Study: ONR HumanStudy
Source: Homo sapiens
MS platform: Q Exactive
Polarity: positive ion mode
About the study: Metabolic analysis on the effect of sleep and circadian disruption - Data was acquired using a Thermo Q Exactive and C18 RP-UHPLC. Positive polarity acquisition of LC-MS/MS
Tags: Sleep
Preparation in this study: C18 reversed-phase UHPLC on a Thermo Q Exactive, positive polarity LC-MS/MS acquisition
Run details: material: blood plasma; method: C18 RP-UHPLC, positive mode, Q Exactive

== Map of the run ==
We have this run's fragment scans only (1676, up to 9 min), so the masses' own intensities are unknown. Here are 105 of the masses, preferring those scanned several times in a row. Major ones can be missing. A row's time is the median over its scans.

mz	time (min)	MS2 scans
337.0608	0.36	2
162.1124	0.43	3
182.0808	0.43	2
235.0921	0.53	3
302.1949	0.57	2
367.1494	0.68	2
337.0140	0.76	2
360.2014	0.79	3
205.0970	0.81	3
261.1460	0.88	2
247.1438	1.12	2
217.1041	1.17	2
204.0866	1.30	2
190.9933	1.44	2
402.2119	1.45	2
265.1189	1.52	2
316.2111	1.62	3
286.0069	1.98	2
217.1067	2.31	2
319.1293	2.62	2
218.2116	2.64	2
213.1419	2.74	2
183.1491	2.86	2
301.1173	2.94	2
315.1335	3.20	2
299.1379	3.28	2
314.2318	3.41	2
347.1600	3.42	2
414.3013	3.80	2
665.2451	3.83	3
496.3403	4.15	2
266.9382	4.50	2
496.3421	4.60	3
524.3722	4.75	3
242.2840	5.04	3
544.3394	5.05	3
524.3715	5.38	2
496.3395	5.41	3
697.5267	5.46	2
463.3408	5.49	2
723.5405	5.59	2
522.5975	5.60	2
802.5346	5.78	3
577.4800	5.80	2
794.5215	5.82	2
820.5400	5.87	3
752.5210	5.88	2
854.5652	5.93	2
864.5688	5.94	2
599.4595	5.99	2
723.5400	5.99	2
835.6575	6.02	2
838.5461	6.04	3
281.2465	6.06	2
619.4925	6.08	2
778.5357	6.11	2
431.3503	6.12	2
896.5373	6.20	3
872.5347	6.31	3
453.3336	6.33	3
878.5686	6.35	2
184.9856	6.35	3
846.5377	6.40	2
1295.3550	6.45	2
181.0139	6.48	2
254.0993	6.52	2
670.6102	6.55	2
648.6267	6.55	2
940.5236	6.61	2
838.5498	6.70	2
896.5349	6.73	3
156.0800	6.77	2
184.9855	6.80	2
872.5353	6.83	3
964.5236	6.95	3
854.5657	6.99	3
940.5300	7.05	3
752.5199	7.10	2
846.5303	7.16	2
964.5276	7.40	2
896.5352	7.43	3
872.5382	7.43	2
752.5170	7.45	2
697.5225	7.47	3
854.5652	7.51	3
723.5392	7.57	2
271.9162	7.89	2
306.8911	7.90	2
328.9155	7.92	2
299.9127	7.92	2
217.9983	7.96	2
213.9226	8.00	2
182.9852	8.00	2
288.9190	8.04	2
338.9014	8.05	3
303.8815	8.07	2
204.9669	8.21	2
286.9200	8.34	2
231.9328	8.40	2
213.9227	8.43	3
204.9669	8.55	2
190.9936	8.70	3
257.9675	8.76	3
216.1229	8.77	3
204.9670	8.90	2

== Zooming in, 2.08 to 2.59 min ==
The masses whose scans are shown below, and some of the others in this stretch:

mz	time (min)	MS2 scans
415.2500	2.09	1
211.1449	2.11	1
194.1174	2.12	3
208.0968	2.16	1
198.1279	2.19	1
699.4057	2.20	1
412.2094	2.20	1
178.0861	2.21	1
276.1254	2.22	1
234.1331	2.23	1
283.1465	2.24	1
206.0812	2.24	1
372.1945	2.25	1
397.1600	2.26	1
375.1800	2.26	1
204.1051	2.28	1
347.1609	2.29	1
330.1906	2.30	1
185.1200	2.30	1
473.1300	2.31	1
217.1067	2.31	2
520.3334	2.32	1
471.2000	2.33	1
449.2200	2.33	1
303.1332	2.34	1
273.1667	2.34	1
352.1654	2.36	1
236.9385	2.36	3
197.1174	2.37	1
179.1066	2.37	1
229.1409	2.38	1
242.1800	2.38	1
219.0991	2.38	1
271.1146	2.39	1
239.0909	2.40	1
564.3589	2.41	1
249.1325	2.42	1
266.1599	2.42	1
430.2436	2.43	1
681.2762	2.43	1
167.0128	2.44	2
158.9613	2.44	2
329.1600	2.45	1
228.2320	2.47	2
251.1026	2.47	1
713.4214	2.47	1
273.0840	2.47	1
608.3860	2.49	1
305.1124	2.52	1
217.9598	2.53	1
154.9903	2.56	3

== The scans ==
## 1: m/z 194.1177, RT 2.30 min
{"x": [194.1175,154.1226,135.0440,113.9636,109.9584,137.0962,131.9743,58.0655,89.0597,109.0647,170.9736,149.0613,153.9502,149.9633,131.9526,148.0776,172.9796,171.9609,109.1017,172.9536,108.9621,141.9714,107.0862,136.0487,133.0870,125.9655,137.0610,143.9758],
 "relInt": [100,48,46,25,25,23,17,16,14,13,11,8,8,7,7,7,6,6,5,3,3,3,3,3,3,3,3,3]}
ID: C11H16NO2+; most likely C11H15NO2 as [M+H]+. No structure assigned.
Chance of each structure for C11H15NO2 [M+H]+:
  1,3-Benzodioxolylbutanamine, CCC(N)Cc1ccc2c(c1)OCO2, p=0.09
  CNC(C)Cc1cccc(C(=O)O)c1 (in silico), p=0.05
  something else, p=0.86
Peaks:
  m/z 58.0655 C3H8N+
  m/z 107.0862 C8H11+ (C3H5NO2 lost)
  m/z 109.0647 C7H9O+ (C4H7NO lost)
  m/z 109.1017 C8H13+ (C3H3NO2 lost)
  m/z 135.0440 C8H7O2+ (C3H9N lost)
  m/z 137.0962 C9H13O+ (C2H3NO lost)
  m/z 194.1175 precursor

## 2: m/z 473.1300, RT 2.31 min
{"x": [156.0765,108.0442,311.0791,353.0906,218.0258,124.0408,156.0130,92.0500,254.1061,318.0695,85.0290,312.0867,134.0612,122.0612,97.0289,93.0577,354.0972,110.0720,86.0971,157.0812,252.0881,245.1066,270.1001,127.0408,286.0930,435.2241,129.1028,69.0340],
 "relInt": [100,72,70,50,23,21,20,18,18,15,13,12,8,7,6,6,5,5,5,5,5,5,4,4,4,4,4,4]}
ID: Losses from the precursor: C6H10O5 to 311.0791. Low-mass fragments fit 122.0612 C7H8NO+, 92.0500 C6H6N+, 85.0290 C4H5O2+. Formula candidates: C21H21N4O9+, score 0.09. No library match.

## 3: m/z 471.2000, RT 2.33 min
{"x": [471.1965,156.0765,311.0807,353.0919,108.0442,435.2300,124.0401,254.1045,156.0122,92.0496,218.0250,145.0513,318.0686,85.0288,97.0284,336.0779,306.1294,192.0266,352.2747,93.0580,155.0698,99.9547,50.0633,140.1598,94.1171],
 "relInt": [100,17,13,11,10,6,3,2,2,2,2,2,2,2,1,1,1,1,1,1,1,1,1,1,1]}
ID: Low-mass fragments fit 124.0401 C6H6NO2+, 92.0496 C6H6N+, 85.0288 C4H5O2+. Formula: undetermined. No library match.

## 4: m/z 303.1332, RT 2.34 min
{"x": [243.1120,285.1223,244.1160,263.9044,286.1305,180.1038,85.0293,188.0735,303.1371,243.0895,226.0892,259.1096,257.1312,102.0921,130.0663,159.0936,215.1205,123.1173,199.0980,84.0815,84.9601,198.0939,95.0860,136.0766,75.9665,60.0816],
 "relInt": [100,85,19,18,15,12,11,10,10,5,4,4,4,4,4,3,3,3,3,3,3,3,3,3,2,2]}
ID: Ion formula probably C16H19N2O4+. The call may need more than this one scan.
Peaks:
  m/z 85.0293 C4H5O2+
  m/z 243.1120 C14H15N2O2+ (C2H4O2 lost)
  m/z 259.1096 C14H15N2O3+ (C2H4O lost)
  m/z 285.1223 C16H17N2O3+ (H2O lost)
  m/z 286.1305 C16H18N2O3+•
  m/z 303.1371 precursor

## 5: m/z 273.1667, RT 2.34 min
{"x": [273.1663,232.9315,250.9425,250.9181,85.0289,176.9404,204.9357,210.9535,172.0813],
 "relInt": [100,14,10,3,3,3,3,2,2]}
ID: Likely inorganic or metal-containing ion.

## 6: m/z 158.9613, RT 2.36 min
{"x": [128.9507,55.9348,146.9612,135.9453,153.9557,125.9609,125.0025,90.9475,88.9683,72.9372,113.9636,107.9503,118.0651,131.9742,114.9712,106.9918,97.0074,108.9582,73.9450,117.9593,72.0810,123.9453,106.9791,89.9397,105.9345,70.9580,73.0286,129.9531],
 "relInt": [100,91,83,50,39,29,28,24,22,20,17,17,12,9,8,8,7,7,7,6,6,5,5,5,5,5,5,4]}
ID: Likely salt cluster ion.

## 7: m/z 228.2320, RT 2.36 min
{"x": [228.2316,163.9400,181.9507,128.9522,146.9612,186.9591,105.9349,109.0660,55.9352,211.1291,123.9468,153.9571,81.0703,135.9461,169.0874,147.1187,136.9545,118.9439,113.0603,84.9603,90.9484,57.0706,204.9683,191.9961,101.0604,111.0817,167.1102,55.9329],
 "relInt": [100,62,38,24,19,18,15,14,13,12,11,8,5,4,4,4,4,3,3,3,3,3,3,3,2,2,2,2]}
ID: Likely inorganic or metal-containing ion.

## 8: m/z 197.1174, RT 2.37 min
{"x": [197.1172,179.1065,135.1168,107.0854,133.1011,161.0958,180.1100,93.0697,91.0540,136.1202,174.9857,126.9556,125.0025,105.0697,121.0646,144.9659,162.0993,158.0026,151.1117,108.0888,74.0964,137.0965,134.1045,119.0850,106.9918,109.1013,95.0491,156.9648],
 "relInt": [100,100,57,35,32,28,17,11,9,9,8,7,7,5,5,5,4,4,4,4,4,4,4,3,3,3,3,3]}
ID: [M+H]+ of Loliolide (C11H16O3); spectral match. CC1(C)CC(O)CC2(C)OC(=O)C=C12. Compound class: Organoheterocyclic compounds > Benzofurans.
Peaks:
  m/z 91.0540 C7H7+
  m/z 93.0697 C7H9+
  m/z 95.0491 C6H7O+
  m/z 105.0697 C8H9+ (C3H8O3 lost)
  m/z 107.0854 C8H11+ (C3H6O3 lost)
  m/z 109.1013 C8H13+ (C3H4O3 lost)
  m/z 119.0850 C9H11+ (C2H6O3 lost)
  m/z 121.0646 C8H9O+ (C3H8O2 lost)
  m/z 133.1011 C10H13+ (CH2O2 + H2O lost)
  m/z 135.1168 C10H15+ (CH2O3 lost)
  m/z 137.0965 C9H13O+ (C2H4O2 lost)
  m/z 151.1117 C10H15O+ (CH2O2 lost)
  m/z 161.0958 C11H13O+ (2 H2O lost)
  m/z 179.1065 C11H15O2+ (H2O lost)
  m/z 197.1172 precursor

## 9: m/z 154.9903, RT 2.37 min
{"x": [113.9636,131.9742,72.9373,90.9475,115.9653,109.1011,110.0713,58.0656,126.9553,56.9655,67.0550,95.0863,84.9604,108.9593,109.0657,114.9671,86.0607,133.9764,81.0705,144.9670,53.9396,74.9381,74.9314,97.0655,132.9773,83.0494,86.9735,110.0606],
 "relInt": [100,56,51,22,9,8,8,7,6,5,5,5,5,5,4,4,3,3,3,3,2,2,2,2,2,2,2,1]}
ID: Likely inorganic or metal-containing ion.

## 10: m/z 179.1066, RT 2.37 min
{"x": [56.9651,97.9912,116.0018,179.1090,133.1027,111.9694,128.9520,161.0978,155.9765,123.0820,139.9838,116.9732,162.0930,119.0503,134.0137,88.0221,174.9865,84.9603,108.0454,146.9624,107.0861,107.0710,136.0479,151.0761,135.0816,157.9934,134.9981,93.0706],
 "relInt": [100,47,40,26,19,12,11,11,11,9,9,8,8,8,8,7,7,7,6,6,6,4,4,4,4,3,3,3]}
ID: C11H15O2+; most likely C11H14O2 as [M+H]+. No structure assigned. Some main peaks are unassigned, so the spectrum may be mixed.

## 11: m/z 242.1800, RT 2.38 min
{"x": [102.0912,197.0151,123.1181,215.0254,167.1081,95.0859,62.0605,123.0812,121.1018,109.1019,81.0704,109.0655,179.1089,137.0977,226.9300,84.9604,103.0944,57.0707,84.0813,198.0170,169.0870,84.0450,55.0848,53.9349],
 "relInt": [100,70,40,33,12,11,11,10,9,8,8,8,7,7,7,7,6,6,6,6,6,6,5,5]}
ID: Formula: undetermined. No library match.

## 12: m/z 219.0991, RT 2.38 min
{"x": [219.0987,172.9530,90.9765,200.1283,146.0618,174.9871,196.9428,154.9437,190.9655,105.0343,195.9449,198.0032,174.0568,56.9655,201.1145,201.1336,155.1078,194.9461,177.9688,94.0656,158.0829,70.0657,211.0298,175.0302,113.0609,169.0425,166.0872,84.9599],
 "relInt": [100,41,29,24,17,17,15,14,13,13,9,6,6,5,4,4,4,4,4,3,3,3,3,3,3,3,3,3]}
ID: Comes out with scan 8, and together they fit one molecule, C11H16O3, as [M+H]+ there and [M+Na]+ here. That would make the ion C11H16NaO3+.

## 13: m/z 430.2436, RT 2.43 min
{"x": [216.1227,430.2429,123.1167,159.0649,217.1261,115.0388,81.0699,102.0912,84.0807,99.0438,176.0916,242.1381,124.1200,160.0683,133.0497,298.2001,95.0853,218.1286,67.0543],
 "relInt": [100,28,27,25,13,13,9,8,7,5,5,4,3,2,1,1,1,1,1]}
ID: [M+H]+ of C21H35NO8, probably COC(=O)CCC(=O)OCCN1C(C)(C)CC(OC(=O)CCC(=O)OC)CC1(C)C. Class: Carboxylic acids and derivatives.
Chance of each structure for C21H35NO8 [M+H]+:
  COC(=O)CCC(=O)OCCN1C(C)(C)CC(OC(=O)CCC(=O)OC)CC1(C)C, p=0.78
  something else, p=0.22
Peaks:
  m/z 81.0699 C6H9+
  m/z 84.0807 C5H10N+ tetrahydropyridinium (piperidine type)
  m/z 99.0438 C5H7O2+
  m/z 102.0912 C5H12NO+
  m/z 115.0388 C5H7O3+ (*C(=O)CCC(=O)OC)
  m/z 123.1167 C9H15+
  m/z 159.0649 C7H11O4+ (*CCOC(=O)CCC(=O)OC)
  m/z 176.0916 C7H14NO4+
  m/z 216.1227 C10H18NO4+
  m/z 242.1381 C12H20NO4+
  m/z 430.2429 precursor

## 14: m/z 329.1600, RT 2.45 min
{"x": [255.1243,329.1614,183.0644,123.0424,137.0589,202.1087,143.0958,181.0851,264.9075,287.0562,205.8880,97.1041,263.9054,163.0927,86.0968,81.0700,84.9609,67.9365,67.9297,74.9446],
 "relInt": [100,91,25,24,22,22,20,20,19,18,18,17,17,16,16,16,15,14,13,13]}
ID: Low-mass fragments fit 86.0968 C5H12N+, 81.0700 C6H9+. Commonly read as 86.0968 (leucine or isoleucine immonium), though other structures fit. Formula candidates: C17H21N4O3+, score 0.15. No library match.

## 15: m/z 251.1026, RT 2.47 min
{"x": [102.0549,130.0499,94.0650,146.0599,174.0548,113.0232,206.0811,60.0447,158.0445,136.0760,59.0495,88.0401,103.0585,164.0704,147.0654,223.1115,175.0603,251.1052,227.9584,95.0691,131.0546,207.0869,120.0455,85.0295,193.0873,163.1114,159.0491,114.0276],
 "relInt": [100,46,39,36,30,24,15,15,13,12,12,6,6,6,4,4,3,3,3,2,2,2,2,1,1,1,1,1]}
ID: [M+H]+ of C12H14N2O4; a weak lead is methyl 4-(2-aminophenyl)-2-formamido-4-oxobutanoate, COC(=O)C(CC(=O)c1ccccc1N)NC=O or something close to it. Class: Carboxylic acids and derivatives.
Chance of each structure for C12H14N2O4 [M+H]+:
  methyl 4-(2-aminophenyl)-2-formamido-4-oxobutanoate, COC(=O)C(CC(=O)c1ccccc1N)NC=O, p=0.34
  something else, p=0.66
Peaks:
  m/z 59.0495 C3H7O+
  m/z 60.0447 C2H6NO+
  m/z 88.0401 C3H6NO2+
  m/z 94.0650 C6H8N+
  m/z 102.0549 C4H8NO2+
  m/z 113.0232 C5H5O3+
  m/z 130.0499 C5H8NO3+
  m/z 136.0760 C8H10NO+
  m/z 146.0599 C9H8NO+
  m/z 158.0445 C6H8NO4+ (C6H7N lost)
  m/z 164.0704 C9H10NO2+ (C3H5NO2 lost)
  m/z 174.0548 C10H8NO2+ (C2H7NO2 lost)
  m/z 206.0811 C11H12NO3+ (CH3NO lost)
  m/z 251.1052 precursor

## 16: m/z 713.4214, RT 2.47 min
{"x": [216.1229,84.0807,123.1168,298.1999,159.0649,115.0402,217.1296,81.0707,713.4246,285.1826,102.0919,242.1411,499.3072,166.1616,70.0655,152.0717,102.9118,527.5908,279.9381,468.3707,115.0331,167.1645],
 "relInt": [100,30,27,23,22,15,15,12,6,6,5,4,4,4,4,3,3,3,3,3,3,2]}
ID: Ion formula probably C36H61N2O12+.
Peaks:
  m/z 81.0707 C6H9+
  m/z 84.0807 C5H10N+
  m/z 102.0919 C5H12NO+
  m/z 123.1168 C9H15+
  m/z 159.0649 C7H11O4+
  m/z 216.1229 C10H18NO4+
  m/z 285.1826 C14H25N2O4+
  m/z 298.1999 C16H28NO4+
  m/z 713.4246 precursor

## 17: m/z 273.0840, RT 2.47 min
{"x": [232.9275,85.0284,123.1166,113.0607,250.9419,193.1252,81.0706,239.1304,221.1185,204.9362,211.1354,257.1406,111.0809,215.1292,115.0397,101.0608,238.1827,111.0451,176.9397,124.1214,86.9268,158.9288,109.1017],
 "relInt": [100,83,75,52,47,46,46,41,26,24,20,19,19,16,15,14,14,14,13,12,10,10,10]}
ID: Elutes with scan 15, and the two masses fit one molecule, C12H14N2O4, as [M+H]+ there and [M+Na]+ here. Going by this scan only: Low-mass fragments fit 115.0397 C5H7O3+, 113.0607 C6H9O2+, 111.0451 C6H7O2+, 109.1017 C8H13+, 101.0608 C5H9O2+, 85.0284 C4H5O2+, 81.0706 C6H9+. Formula: undetermined. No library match.

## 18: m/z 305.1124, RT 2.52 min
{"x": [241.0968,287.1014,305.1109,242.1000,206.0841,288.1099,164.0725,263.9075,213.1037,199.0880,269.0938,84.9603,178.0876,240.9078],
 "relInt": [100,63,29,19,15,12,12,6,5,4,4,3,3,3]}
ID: C15H17N2O5+; most likely C15H16N2O5 as [M+H]+. No structure assigned.
Peaks:
  m/z 199.0880 C12H11N2O+
  m/z 206.0841 C14H10N2+•
  m/z 213.1037 C13H13N2O+ (C2H4O4 lost)
  m/z 241.0968 C14H13N2O2+ (CH2O2 + H2O lost)
  m/z 269.0938 C15H13N2O3+ (2 H2O lost)
  m/z 287.1014 C15H15N2O4+ (H2O lost)
  m/z 288.1099 C15H16N2O4+•
  m/z 305.1109 precursor

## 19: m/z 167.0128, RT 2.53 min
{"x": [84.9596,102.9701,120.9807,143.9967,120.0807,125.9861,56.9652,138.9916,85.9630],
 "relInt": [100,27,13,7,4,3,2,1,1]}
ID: Likely inorganic or metal-containing ion.

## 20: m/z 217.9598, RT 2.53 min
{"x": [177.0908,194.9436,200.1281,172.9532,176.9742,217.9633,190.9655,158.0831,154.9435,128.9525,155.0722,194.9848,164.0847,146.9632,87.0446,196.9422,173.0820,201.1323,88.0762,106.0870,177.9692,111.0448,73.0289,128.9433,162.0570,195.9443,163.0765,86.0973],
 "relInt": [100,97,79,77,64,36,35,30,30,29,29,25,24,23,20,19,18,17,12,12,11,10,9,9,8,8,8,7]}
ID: Likely inorganic or metal-containing ion.

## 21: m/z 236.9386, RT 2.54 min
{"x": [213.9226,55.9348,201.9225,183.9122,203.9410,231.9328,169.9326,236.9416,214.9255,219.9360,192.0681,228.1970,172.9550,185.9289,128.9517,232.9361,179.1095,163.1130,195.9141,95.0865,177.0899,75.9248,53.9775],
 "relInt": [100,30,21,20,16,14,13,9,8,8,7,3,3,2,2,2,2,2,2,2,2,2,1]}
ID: Likely inorganic or metal-containing ion.

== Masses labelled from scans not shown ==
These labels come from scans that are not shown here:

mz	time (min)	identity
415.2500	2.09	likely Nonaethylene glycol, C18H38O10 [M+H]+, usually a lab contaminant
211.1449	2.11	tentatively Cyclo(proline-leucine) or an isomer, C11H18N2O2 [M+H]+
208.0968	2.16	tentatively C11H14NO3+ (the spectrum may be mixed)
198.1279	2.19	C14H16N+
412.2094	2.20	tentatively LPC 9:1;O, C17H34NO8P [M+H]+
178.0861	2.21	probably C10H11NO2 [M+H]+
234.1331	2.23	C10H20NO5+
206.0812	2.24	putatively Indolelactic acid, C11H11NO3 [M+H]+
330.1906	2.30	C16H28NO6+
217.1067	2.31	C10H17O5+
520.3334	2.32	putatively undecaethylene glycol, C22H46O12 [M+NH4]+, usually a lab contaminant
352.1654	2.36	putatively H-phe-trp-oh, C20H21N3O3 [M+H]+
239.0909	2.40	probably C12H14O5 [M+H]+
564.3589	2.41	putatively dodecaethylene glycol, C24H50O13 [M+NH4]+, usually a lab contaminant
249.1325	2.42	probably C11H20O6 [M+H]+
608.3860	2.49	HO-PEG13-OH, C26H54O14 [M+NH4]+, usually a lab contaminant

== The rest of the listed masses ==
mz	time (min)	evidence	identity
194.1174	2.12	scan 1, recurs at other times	probably C11H15NO2 [M+H]+ (perhaps background, or a peak's tail)
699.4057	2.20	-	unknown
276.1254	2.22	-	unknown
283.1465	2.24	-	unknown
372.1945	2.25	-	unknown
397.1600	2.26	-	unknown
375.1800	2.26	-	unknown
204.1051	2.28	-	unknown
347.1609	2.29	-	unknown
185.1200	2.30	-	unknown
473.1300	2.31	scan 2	unknown
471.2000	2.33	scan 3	unknown
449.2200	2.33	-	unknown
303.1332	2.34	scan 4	tentatively C16H19N2O4+
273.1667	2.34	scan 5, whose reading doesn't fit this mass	unknown
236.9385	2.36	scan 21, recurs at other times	probably an inorganic or metal-containing ion (perhaps background, or a peak's tail)
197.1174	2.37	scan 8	putatively Loliolide, C11H16O3 [M+H]+
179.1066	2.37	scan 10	probably C11H14O2 [M+H]+ (the spectrum may be mixed)
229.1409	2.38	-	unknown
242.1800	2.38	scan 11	unknown
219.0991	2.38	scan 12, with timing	probably [M+Na]+ of the molecule that gives 197.1174 (putatively Loliolide)
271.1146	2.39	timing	probably [M+Na]+ of the molecule that gives 249.1325 (C11H20O6)
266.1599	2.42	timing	probably [M+NH4]+ of the molecule that gives 249.1325 (C11H20O6)
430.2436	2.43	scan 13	likely COC(=O)CCC(=O)OCCN1C(C)(C)CC(OC(=O)CCC(=O)OC)CC1(C)C, C21H35NO8 [M+H]+, usually a lab contaminant
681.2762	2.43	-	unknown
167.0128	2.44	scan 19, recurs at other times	probably an inorganic or metal-containing ion (perhaps background, or a peak's tail)
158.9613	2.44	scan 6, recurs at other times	probably a salt cluster ion (perhaps background, or a peak's tail)
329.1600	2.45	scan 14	unknown
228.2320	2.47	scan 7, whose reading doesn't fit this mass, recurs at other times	unknown (perhaps background, or a peak's tail)
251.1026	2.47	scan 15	tentatively methyl 4-(2-aminophenyl)-2-formamido-4-oxobutanoate or an isomer, C12H14N2O4 [M+H]+
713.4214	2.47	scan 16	tentatively C36H61N2O12+
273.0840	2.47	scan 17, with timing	probably [M+Na]+ of the molecule that gives 251.1026 (C12H14N2O4)
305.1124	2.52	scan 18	probably C15H16N2O5 [M+H]+
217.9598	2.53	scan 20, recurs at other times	probably an inorganic or metal-containing ion (perhaps background, or a peak's tail)
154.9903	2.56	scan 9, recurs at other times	probably an inorganic or metal-containing ion (perhaps background, or a peak's tail)

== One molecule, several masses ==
- At 2.37 min, 2 masses probably come from one molecule, putatively Loliolide (C11H16O3): 197.1174 [M+H]+ and 219.0991 [M+Na]+.
- At 2.42 min, 3 masses probably come from one molecule, C11H20O6: 249.1325 [M+H]+, 271.1146 [M+Na]+ and 266.1599 [M+NH4]+.
- At 2.47 min, 2 masses probably come from one molecule, tentatively methyl 4-(2-aminophenyl)-2-formamido-4-oxobutanoate or an isomer (C12H14N2O4): 251.1026 [M+H]+ and 273.0840 [M+Na]+.